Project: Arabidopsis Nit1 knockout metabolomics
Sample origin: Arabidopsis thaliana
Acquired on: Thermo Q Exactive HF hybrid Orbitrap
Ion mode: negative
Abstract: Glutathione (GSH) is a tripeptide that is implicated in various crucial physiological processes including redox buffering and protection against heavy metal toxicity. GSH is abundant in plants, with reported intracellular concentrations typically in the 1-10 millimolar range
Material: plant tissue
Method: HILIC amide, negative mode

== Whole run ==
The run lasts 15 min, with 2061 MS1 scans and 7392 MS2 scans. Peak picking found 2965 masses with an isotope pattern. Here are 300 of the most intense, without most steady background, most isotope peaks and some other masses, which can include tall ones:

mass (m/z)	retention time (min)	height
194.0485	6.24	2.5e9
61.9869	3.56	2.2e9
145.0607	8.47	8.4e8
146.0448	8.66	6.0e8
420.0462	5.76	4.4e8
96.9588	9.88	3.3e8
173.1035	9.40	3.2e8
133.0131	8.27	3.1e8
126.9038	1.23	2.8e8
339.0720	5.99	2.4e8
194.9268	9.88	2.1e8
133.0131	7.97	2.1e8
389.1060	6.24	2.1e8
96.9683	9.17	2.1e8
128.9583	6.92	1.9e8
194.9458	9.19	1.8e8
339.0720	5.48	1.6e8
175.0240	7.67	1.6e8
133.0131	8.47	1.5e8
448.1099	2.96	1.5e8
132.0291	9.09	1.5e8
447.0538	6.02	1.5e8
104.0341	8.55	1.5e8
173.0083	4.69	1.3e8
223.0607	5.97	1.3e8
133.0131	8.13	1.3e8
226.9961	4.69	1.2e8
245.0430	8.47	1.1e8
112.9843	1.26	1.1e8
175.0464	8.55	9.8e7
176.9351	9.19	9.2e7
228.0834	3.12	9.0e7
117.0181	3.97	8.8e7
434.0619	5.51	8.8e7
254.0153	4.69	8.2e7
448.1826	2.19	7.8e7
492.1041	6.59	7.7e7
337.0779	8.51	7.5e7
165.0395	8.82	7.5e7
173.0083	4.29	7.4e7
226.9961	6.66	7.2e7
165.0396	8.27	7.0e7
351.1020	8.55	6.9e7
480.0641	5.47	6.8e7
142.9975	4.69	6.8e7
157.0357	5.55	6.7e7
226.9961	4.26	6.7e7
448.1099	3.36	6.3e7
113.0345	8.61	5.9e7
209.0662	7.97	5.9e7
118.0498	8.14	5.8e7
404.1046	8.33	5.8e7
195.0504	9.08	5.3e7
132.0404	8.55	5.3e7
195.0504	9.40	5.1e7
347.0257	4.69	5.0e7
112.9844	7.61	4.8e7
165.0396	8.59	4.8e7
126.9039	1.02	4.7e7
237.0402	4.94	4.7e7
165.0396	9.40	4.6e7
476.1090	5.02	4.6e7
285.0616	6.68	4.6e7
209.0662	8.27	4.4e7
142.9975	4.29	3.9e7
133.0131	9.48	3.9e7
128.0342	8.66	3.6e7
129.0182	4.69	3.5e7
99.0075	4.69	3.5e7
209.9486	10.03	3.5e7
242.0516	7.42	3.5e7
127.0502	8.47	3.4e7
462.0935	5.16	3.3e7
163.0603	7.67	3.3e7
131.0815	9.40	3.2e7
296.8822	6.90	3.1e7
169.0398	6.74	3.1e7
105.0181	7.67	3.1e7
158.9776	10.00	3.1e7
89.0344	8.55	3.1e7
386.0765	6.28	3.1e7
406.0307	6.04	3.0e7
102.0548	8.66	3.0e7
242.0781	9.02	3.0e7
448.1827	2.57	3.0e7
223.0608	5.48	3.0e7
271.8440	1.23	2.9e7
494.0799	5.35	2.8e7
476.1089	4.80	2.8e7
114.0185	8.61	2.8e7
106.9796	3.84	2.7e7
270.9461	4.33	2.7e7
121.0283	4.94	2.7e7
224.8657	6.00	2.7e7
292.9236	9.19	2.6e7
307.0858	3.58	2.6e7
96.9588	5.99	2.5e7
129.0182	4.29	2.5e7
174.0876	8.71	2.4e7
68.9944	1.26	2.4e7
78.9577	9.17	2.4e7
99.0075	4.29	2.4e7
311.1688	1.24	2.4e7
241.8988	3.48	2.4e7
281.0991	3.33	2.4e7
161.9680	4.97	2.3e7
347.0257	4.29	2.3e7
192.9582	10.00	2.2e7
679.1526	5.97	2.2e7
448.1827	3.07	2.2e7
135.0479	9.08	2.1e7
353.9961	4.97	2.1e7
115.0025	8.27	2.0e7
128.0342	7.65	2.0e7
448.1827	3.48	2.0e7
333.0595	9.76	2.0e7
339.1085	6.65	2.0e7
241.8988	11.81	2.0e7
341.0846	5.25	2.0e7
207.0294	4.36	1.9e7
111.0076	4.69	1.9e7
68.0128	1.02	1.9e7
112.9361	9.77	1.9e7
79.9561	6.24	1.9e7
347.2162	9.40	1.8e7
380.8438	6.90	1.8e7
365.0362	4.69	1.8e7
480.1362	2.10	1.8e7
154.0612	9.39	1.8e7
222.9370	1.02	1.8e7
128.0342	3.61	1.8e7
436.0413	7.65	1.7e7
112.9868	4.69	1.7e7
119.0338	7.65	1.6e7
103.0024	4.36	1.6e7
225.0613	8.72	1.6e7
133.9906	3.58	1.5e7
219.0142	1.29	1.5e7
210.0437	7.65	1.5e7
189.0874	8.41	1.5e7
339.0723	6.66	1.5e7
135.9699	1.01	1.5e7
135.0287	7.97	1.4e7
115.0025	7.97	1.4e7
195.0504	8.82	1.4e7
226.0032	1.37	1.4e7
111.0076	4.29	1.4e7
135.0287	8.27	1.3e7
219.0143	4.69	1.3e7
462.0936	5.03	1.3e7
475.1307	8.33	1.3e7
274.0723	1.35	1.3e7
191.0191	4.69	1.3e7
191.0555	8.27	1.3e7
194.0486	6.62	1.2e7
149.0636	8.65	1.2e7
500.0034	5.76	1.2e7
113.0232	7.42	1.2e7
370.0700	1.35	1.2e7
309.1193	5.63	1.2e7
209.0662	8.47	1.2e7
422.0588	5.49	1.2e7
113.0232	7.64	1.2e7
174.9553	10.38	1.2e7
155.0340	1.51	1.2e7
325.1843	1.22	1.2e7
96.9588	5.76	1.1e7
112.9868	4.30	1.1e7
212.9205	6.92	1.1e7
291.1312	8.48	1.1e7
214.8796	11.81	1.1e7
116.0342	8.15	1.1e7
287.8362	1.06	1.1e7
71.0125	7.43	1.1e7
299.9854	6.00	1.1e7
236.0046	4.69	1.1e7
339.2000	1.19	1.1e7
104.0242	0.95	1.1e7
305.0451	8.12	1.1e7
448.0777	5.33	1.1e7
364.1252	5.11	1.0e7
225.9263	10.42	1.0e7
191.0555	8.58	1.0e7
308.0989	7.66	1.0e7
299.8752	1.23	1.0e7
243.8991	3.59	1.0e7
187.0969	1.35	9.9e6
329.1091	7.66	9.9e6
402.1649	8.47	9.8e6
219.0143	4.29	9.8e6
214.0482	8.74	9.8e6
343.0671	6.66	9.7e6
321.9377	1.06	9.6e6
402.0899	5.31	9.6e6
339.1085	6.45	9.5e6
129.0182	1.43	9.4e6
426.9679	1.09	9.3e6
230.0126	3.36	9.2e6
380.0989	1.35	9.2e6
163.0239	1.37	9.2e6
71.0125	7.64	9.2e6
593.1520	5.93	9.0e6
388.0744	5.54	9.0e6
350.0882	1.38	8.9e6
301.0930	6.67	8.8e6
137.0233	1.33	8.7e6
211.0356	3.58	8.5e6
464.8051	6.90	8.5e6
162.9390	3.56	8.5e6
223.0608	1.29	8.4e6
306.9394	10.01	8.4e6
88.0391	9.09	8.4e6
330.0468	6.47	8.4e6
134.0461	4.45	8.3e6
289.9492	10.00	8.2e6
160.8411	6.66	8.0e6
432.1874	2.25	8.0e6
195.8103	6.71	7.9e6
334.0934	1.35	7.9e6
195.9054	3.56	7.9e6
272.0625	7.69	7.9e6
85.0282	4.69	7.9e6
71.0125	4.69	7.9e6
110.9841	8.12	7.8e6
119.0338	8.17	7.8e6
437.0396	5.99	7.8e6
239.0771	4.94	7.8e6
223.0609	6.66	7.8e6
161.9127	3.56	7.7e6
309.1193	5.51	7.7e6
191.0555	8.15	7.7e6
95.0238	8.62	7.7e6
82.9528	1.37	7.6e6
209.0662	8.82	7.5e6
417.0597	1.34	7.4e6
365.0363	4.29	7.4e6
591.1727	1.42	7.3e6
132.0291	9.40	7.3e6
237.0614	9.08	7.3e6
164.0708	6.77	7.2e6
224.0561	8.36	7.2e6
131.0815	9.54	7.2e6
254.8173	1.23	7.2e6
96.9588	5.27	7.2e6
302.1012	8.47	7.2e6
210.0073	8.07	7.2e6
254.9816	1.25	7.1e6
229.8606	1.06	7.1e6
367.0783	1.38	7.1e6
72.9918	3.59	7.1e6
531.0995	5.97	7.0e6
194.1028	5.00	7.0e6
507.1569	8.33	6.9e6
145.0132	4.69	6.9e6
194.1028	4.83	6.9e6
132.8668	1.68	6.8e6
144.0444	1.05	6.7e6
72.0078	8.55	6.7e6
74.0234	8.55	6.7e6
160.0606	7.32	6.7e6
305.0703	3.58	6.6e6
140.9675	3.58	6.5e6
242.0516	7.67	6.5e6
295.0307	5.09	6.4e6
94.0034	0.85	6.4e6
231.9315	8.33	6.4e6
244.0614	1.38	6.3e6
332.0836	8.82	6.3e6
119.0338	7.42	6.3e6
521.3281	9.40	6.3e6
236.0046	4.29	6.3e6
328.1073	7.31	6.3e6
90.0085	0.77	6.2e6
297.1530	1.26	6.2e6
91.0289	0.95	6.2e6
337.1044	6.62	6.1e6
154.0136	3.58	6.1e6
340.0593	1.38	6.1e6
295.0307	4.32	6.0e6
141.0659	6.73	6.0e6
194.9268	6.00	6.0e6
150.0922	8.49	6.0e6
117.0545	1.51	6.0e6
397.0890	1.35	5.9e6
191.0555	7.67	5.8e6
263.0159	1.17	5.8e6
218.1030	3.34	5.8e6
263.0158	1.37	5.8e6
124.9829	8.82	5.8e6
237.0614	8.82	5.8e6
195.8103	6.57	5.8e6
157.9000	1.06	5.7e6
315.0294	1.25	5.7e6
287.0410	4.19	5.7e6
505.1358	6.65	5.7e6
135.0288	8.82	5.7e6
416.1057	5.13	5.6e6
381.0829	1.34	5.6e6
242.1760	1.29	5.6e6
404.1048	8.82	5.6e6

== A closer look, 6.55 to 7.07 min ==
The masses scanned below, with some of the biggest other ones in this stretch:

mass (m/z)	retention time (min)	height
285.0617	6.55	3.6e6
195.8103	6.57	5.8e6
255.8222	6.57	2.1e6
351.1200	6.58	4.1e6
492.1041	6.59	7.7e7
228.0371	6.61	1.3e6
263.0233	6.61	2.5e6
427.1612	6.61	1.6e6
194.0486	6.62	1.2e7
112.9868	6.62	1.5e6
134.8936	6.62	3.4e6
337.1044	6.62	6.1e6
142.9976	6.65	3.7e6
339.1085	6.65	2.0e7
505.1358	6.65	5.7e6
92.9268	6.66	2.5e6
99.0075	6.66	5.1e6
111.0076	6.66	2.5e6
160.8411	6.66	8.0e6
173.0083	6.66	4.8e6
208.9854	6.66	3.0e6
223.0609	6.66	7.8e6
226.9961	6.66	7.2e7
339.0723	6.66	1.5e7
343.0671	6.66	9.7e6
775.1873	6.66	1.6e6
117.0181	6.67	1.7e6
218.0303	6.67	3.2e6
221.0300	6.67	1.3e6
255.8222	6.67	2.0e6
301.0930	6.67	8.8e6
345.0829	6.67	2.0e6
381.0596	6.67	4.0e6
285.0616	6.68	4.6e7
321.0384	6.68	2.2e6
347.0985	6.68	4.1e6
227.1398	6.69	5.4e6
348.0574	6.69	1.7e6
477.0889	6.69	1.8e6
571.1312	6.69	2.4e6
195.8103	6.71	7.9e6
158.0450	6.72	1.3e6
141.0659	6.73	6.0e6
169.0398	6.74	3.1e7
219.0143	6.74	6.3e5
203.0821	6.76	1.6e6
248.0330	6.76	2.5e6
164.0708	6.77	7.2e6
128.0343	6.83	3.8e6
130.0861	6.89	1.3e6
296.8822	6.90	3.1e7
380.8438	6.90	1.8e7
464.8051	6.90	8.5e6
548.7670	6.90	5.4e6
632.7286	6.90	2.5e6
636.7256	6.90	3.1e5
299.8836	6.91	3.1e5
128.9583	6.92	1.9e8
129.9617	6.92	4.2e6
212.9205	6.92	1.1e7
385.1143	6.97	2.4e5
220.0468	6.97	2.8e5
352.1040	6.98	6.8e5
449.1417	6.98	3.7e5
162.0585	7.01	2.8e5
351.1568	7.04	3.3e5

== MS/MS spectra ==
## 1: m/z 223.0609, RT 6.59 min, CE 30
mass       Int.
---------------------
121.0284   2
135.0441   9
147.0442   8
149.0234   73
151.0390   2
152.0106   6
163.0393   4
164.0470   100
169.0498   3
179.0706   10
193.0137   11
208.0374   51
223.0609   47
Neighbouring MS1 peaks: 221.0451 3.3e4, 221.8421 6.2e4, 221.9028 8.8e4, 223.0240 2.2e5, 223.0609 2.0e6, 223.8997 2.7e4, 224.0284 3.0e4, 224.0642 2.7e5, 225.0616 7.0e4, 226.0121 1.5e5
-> [M-H]- of Sinapic acid (C11H12O5); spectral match. COc1cc(C=CC(=O)O)cc(OC)c1O.
Peaks: 223.0609 = C11H11O5- (precursor); 193.0137 = C9H5O5-; 179.0706 = C10H11O3-; 169.0498 = C8H9O4-; 163.0393 = C9H7O3- coumarate; 151.0390 = C8H7O3-; 149.0234 = C8H5O3-; 147.0442 = C9H7O2-; 135.0441 = C8H7O2-; 121.0284 = C7H5O2-

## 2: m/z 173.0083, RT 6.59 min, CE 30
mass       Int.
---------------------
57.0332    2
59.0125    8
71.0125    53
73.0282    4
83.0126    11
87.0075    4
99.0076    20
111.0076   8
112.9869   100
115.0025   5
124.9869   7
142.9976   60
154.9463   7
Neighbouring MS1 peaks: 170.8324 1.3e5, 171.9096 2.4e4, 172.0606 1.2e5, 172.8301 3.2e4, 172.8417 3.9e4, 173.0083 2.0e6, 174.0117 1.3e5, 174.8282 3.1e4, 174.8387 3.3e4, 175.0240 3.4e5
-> [M-H]-, C6H6O6, O=C1OC(C(O)CO)C(=O)C1=O, Dehydroascorbic acid [level 2].
Peaks: 142.9976 = C5H3O5-; 115.0025 = C4H3O4-; 112.9869 = C4HO4-; 111.0076 = C5H3O3-; 99.0076 = C4H3O3-; 87.0075 = C3H3O3-; 83.0126 = C4H3O2-; 73.0282 = C3H5O2-; 71.0125 = C3H3O2-; 59.0125 = C2H3O2- acetate or sugar cross-ring ion; 57.0332 = C3H5O-

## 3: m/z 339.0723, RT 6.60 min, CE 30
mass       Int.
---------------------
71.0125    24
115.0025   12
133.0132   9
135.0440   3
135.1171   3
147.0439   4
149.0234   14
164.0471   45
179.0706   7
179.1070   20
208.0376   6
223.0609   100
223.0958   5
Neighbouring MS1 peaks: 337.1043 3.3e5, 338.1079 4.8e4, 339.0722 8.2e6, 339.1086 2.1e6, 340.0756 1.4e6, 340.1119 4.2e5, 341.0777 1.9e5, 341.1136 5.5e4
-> Formula C15H16O9, ion [M-H]-. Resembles Sinapoyl malate (O=C(O)CC(OC(=O)C=Cc1cc(OC)c(O)c(OC)c1)C(=O)O) but not peak for peak; possibly an isomer.
Peaks: 223.0609 = C11H11O5-; 179.0706 = C10H11O3-; 149.0234 = C8H5O3-; 147.0439 = C9H7O2-; 133.0132 = C4H5O5-; 115.0025 = C4H3O4-; 71.0125 = C3H3O2-

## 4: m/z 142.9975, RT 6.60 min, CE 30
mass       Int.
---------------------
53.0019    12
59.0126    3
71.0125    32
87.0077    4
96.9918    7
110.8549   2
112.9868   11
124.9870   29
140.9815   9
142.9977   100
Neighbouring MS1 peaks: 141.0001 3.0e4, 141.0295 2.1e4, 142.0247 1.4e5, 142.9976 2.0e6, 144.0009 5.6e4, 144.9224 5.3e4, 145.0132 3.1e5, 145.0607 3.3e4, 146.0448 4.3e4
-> Composition C5H3O5-; not identified further. Confidence 1.00.
Peaks: 142.9977 = C5H3O5- (precursor); 112.9868 = C4HO4-; 96.9918 = C4HO3-; 87.0077 = C3H3O3-; 71.0125 = C3H3O2-; 59.0126 = C2H3O2-; 53.0019 = C3HO-

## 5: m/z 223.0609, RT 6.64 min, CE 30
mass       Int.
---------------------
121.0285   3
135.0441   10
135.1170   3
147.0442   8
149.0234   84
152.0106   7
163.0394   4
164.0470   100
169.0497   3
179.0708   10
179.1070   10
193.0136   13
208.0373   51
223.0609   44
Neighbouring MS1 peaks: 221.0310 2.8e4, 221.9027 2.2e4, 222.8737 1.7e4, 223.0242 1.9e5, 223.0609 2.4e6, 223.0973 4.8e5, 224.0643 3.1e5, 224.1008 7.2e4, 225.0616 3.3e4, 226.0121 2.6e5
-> Appears at about the same time as scan 3, whose fragments include this mass, so it may be a piece formed before the scan. Going by this scan only: [M-H]-, C11H12O5, C(=O)(O)C=Cc1cc(OC)c(O)c(OC)c1, Sinapic acid [level 2].
Peaks: 223.0609 = C11H11O5- (precursor); 193.0136 = C9H5O5-; 179.0708 = C10H11O3-; 169.0497 = C8H9O4-; 163.0394 = C9H7O3- coumarate; 149.0234 = C8H5O3-; 135.0441 = C8H7O2-

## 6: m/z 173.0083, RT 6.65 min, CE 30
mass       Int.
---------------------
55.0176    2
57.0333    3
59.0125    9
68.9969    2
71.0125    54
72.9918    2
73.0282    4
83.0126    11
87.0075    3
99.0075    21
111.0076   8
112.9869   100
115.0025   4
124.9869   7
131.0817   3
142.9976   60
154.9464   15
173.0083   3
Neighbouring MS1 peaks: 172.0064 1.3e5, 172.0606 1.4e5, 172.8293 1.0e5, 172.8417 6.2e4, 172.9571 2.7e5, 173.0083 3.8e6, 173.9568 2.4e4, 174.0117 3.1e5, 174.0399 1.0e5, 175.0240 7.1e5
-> Level 2: Dehydroascorbic acid | C6H6O6 | [M-H]- | O=C1OC(C(O)CO)C(=O)C1=O.
Peaks: 173.0083 = C6H5O6- (precursor); 142.9976 = C5H3O5-; 115.0025 = C4H3O4-; 112.9869 = C4HO4-; 111.0076 = C5H3O3-; 99.0075 = C4H3O3-; 87.0075 = C3H3O3-; 83.0126 = C4H3O2-; 73.0282 = C3H5O2-; 72.9918 = C2HO3-; 71.0125 = C3H3O2-; 68.9969 = C3HO2-; 59.0125 = C2H3O2- acetate or sugar cross-ring ion; 57.0333 = C3H5O-; 55.0176 = C3H3O-

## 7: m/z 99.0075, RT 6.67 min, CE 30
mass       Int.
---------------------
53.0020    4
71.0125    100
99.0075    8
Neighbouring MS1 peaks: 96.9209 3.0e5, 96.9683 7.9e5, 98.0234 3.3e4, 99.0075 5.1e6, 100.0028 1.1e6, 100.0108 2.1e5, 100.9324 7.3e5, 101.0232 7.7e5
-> Composition C4H3O3-; not identified further. Confidence 1.00.
Peaks: 99.0075 = C4H3O3- (precursor); 71.0125 = C3H3O2-

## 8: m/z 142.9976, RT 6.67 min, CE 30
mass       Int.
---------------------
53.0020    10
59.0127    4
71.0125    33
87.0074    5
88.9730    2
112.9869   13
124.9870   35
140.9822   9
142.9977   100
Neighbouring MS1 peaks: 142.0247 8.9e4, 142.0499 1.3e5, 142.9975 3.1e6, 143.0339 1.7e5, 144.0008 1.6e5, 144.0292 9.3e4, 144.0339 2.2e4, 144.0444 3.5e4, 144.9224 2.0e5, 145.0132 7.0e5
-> Composition C5H3O5-; not identified further. Confidence 1.00.
Peaks: 142.9977 = C5H3O5- (precursor); 112.9869 = C4HO4-; 87.0074 = C3H3O3-; 71.0125 = C3H3O2-; 59.0127 = C2H3O2-; 53.0020 = C3HO-

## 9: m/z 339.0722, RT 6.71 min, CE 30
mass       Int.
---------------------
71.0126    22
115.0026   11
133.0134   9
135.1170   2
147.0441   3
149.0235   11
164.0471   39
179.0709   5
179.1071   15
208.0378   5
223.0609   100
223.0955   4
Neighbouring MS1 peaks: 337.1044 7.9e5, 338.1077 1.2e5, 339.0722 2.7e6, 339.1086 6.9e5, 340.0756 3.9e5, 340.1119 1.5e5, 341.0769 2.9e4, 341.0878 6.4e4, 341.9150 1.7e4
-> Sinapoyl malate, C15H16O9, [M-H]-, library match (level 2). SMILES COc1cc(C=CC(=O)OC(CC(=O)O)C(=O)O)cc(OC)c1O.
Peaks: 223.0609 = C11H11O5-; 179.0709 = C10H11O3-; 149.0235 = C8H5O3-; 147.0441 = C9H7O2-; 133.0134 = C4H5O5-; 115.0026 = C4H3O4-; 71.0126 = C3H3O2-

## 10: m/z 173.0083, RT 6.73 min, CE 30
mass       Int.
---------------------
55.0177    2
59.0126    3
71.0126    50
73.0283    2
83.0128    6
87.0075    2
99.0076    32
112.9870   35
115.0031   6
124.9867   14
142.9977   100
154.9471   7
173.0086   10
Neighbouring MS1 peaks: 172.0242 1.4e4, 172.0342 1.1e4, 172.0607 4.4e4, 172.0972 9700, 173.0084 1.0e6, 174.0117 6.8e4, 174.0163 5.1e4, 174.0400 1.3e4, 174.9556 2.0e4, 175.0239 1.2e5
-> [M-H]- of Dehydroascorbic acid (C6H6O6); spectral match. O=C1OC(C(O)CO)C(=O)C1=O.
Peaks: 173.0086 = C6H5O6- (precursor); 142.9977 = C5H3O5-; 115.0031 = C4H3O4-; 112.9870 = C4HO4-; 99.0076 = C4H3O3-; 87.0075 = C3H3O3-; 83.0128 = C4H3O2-; 73.0283 = C3H5O2-; 71.0126 = C3H3O2-; 59.0126 = C2H3O2- acetate or sugar cross-ring ion; 55.0177 = C3H3O-

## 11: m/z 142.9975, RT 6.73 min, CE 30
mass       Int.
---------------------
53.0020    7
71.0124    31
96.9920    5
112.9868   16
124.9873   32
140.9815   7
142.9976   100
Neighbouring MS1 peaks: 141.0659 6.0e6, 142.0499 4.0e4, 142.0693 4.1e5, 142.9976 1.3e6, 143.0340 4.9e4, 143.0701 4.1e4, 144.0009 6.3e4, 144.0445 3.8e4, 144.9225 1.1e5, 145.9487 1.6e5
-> Composition C5H3O5-; not identified further. Confidence 0.91.
Peaks: 142.9976 = C5H3O5- (precursor); 112.9868 = C4HO4-; 96.9920 = C4HO3-; 71.0124 = C3H3O2-; 53.0020 = C3HO-

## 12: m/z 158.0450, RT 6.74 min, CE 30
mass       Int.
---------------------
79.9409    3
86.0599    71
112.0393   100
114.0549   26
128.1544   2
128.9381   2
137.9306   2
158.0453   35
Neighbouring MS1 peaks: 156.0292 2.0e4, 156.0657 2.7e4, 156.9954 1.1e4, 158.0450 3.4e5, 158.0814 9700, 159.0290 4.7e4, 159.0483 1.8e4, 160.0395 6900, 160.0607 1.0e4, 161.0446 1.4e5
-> Composition C6H8NO4-; not identified further. Confidence 1.00.
Peaks: 158.0453 = C6H8NO4- (precursor); 114.0549 = C5H8NO2-; 112.0393 = C5H6NO2-; 86.0599 = C4H8NO-

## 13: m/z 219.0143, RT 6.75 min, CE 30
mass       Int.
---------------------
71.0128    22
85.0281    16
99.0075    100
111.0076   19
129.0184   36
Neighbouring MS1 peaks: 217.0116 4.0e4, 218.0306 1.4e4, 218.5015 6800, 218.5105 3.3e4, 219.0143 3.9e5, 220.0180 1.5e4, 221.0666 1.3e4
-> Composition C7H7O8-; not identified further. Confidence 0.99.
Peaks: 129.0184 = C5H5O4-; 111.0076 = C5H3O3-; 99.0075 = C4H3O3-; 85.0281 = C4H5O2-; 71.0128 = C3H3O2-

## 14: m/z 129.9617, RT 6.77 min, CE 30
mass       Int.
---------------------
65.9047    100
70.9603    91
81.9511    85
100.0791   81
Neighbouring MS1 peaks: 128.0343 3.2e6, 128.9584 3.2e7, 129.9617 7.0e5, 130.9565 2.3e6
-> Likely inorganic or metal-containing ion. Confidence 0.65.

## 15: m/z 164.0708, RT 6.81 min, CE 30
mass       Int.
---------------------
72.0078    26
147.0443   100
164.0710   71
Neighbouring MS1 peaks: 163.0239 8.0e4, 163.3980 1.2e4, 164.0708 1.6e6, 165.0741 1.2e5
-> Best structure, with high confidence: Phenylalanine, NC(Cc1ccccc1)C(=O)O (C9H11NO2, [M-H]-). Confidence 0.97.
Peaks: 164.0710 = C9H10NO2- (precursor); 147.0443 = C9H7O2-; 72.0078 = C2H2NO2-
Candidates for C9H11NO2 [M-H]-, with the chance of each: Phenylalanine, NC(Cc1ccccc1)C(=O)O (0.97); not listed (0.03)

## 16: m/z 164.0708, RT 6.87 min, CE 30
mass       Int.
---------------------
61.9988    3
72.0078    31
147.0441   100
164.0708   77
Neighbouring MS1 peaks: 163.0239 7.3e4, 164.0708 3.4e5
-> C9H10NO2-; most likely C9H11NO2 as [M-H]-. No structure assigned. Confidence 0.96.
Peaks: 164.0708 = C9H10NO2- (precursor); 147.0441 = C9H7O2-; 72.0078 = C2H2NO2-
Candidates for C9H11NO2 [M-H]-, with the chance of each: Phenylalanine, NC(Cc1ccccc1)C(=O)O (0.15); not listed (0.85)

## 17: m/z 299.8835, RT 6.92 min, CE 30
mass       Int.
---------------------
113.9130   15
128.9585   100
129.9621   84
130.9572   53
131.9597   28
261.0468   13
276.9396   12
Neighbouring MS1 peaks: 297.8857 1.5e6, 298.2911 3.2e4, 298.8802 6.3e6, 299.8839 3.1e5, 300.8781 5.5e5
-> Likely inorganic or metal-containing ion. Confidence 0.80.

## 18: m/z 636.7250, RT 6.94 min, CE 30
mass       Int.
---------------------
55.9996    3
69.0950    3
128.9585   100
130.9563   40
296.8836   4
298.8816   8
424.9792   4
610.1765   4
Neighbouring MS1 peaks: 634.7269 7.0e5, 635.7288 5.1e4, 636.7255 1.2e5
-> Likely inorganic or metal-containing ion. Confidence 0.80.

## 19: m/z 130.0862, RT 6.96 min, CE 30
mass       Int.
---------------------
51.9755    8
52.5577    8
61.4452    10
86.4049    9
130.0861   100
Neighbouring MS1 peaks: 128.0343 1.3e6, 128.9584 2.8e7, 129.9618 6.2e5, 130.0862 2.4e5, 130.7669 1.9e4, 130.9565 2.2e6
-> Composition C6H12NO2-; not identified further. A better scan would help confirm this. The spectrum may be mixed.

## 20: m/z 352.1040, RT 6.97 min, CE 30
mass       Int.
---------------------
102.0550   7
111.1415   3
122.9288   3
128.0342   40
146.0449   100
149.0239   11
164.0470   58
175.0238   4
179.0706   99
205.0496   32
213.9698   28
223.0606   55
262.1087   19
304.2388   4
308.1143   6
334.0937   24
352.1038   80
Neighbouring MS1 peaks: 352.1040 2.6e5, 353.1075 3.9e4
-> C16H18NO8-; most likely C16H19NO8 as [M-H]-. No structure assigned. Confidence 0.99. Likely class: Carboxylic acids and derivatives.
Peaks: 352.1038 = C16H18NO8- (precursor); 223.0606 = C11H11O5-; 205.0496 = C11H9O4-; 179.0706 = C10H11O3-; 149.0239 = C8H5O3-; 146.0449 = C5H8NO4-; 128.0342 = C5H6NO3-; 102.0550 = C4H8NO2-
Candidates for C16H19NO8 [M-H]-, with the chance of each: COc1cc(C=CC(=O)NC(CCC(=O)O)C(=O)O)cc(OC)c1O (in silico) (0.19); not listed (0.81)

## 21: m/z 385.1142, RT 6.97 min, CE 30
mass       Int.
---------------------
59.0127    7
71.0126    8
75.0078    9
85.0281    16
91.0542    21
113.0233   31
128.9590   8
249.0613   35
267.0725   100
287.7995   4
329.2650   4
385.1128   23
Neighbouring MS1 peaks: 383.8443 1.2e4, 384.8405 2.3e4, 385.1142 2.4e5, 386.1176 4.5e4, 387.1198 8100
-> Composition C17H21O10-; not identified further. Confidence 1.00.
Peaks: 385.1128 = C17H21O10- (precursor); 249.0613 = C9H13O8-; 113.0233 = C5H5O3-; 91.0542 = C7H7-; 85.0281 = C4H5O2-; 75.0078 = C2H3O3-; 71.0126 = C3H3O2-; 59.0127 = C2H3O2-

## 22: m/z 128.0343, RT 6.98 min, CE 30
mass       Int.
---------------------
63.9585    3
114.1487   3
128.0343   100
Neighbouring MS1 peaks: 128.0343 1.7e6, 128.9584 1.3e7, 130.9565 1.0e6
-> Tentative composition C5H6NO3-. A better scan would help confirm this.

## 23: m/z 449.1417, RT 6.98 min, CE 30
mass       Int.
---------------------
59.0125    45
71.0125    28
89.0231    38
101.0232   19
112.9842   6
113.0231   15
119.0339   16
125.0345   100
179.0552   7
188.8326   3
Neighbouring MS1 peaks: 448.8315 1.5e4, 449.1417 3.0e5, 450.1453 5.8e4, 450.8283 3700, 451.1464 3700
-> Tentative composition C17H25N2O12-. Confidence 0.66.
Peaks: 179.0552 = C6H11O6-; 125.0345 = C5H5N2O2-; 119.0339 = C4H7O4-; 113.0231 = C5H5O3-; 101.0232 = C4H5O3-; 89.0231 = C3H5O3-; 71.0125 = C3H3O2-; 59.0125 = C2H3O2-
Candidates for C16H24N2O10 [M+HCOO]-, with the chance of each: Cc1cn(C2CC(O)C(COC3OC(CO)C(O)C(O)C3O)O2)c(=O)[nH]c1=O (0.14); Cc1cn(C2CC(OC3OC(CO)C(O)C(O)C3O)C(CO)O2)c(=O)[nH]c1=O (in silico) (0.06); not listed (0.80)

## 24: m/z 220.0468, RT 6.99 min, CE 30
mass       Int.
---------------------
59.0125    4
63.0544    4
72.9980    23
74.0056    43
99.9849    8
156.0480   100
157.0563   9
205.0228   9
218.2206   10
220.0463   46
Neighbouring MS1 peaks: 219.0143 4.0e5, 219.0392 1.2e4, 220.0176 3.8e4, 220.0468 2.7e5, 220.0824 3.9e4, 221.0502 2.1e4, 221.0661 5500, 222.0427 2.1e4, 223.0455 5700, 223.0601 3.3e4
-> Tentative composition C8H14NO2S2-. Confidence 0.60.
Peaks: 220.0463 = C8H14NO2S2- (precursor); 156.0480 = C7H10NOS-; 99.9849 = C3H2NOS-; 74.0056 = C2H4NS-; 59.0125 = C2H3O2-

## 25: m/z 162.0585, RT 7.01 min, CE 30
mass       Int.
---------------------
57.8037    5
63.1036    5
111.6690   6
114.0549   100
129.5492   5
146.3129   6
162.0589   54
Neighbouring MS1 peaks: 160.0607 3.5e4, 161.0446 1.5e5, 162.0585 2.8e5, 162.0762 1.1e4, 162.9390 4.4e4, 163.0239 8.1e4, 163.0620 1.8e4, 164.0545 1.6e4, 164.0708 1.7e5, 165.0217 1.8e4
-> Tentative composition C6H10NO4-. The selected precursor is its M+2 isotope peak. Confidence 0.69.

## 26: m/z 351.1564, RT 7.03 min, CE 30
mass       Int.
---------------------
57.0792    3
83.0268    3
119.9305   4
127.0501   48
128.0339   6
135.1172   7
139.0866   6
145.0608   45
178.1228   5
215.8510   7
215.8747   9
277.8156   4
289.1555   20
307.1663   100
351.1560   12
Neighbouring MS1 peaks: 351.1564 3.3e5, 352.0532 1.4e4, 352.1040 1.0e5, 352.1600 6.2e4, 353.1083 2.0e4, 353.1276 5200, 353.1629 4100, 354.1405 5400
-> C17H23N2O6-; most likely C17H24N2O6 as [M-H]-. No structure assigned. Confidence 0.93.
Peaks: 351.1560 = C17H23N2O6- (precursor); 289.1555 = C16H21N2O3-; 178.1228 = C11H16NO-; 145.0608 = C5H9N2O3-; 139.0866 = C7H11N2O-; 135.1172 = C10H15-; 128.0339 = C5H6NO3-; 127.0501 = C5H7N2O2-

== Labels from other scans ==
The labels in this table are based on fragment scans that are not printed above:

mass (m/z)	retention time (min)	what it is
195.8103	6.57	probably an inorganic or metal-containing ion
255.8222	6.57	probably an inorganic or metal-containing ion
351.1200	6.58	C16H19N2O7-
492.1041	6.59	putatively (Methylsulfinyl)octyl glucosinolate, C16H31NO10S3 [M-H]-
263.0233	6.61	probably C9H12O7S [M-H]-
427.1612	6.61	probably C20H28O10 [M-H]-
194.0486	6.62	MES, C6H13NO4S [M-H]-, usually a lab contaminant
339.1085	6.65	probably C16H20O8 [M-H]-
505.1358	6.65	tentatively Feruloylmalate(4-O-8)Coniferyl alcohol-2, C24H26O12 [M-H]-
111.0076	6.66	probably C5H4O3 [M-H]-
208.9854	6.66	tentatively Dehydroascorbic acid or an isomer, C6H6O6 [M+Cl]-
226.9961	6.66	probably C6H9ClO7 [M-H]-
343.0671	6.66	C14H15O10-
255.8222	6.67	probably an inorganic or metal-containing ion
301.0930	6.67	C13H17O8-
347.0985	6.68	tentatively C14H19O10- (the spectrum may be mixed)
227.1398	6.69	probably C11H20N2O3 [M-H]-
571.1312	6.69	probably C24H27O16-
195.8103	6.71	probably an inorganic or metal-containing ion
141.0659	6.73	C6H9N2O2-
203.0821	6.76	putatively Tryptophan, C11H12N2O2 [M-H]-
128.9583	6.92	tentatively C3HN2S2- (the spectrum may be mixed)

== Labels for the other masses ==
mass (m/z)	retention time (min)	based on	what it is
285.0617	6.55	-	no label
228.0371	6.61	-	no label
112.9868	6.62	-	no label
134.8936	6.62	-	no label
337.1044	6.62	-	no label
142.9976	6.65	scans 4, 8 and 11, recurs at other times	C5H3O5- (perhaps background, or a peak's tail)
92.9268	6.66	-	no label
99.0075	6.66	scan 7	C4H3O3-
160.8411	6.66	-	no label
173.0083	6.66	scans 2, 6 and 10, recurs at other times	putatively Dehydroascorbic acid, C6H6O6 [M-H]- (perhaps background, or a peak's tail)
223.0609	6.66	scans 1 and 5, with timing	putatively Sinapic acid, C11H12O5 [M-H]-, though it may just be an in-source fragment of the molecule that gives 339.0723 (putatively Sinapoyl malate)
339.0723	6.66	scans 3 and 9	putatively Sinapoyl malate, C15H16O9 [M-H]-
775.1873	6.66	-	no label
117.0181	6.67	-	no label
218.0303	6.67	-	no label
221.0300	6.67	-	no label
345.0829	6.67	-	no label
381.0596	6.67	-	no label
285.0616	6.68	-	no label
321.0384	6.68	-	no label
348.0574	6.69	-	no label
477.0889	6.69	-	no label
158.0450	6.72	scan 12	C6H8NO4-
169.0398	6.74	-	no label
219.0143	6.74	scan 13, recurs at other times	C7H7O8- (perhaps background, or a peak's tail)
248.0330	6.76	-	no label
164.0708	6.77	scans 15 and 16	Phenylalanine, C9H11NO2 [M-H]-
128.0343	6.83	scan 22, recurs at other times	tentatively C5H6NO3- (perhaps background, or a peak's tail)
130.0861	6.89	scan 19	probably C6H12NO2- (the spectrum may be mixed)
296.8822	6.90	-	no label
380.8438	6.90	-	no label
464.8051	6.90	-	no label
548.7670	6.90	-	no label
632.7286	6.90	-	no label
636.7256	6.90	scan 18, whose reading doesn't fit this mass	no label
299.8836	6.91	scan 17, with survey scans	probably an isotope peak of 296.8822
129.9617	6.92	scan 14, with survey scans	probably an isotope peak of 128.9583
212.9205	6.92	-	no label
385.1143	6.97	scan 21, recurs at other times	C17H21O10- (perhaps background, or a peak's tail)
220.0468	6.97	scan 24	tentatively C8H14NO2S2-
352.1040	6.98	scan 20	probably C16H19NO8 [M-H]-
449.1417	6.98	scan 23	tentatively C17H25N2O12-
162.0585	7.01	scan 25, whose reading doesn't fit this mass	no label
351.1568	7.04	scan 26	probably C17H24N2O6 [M-H]-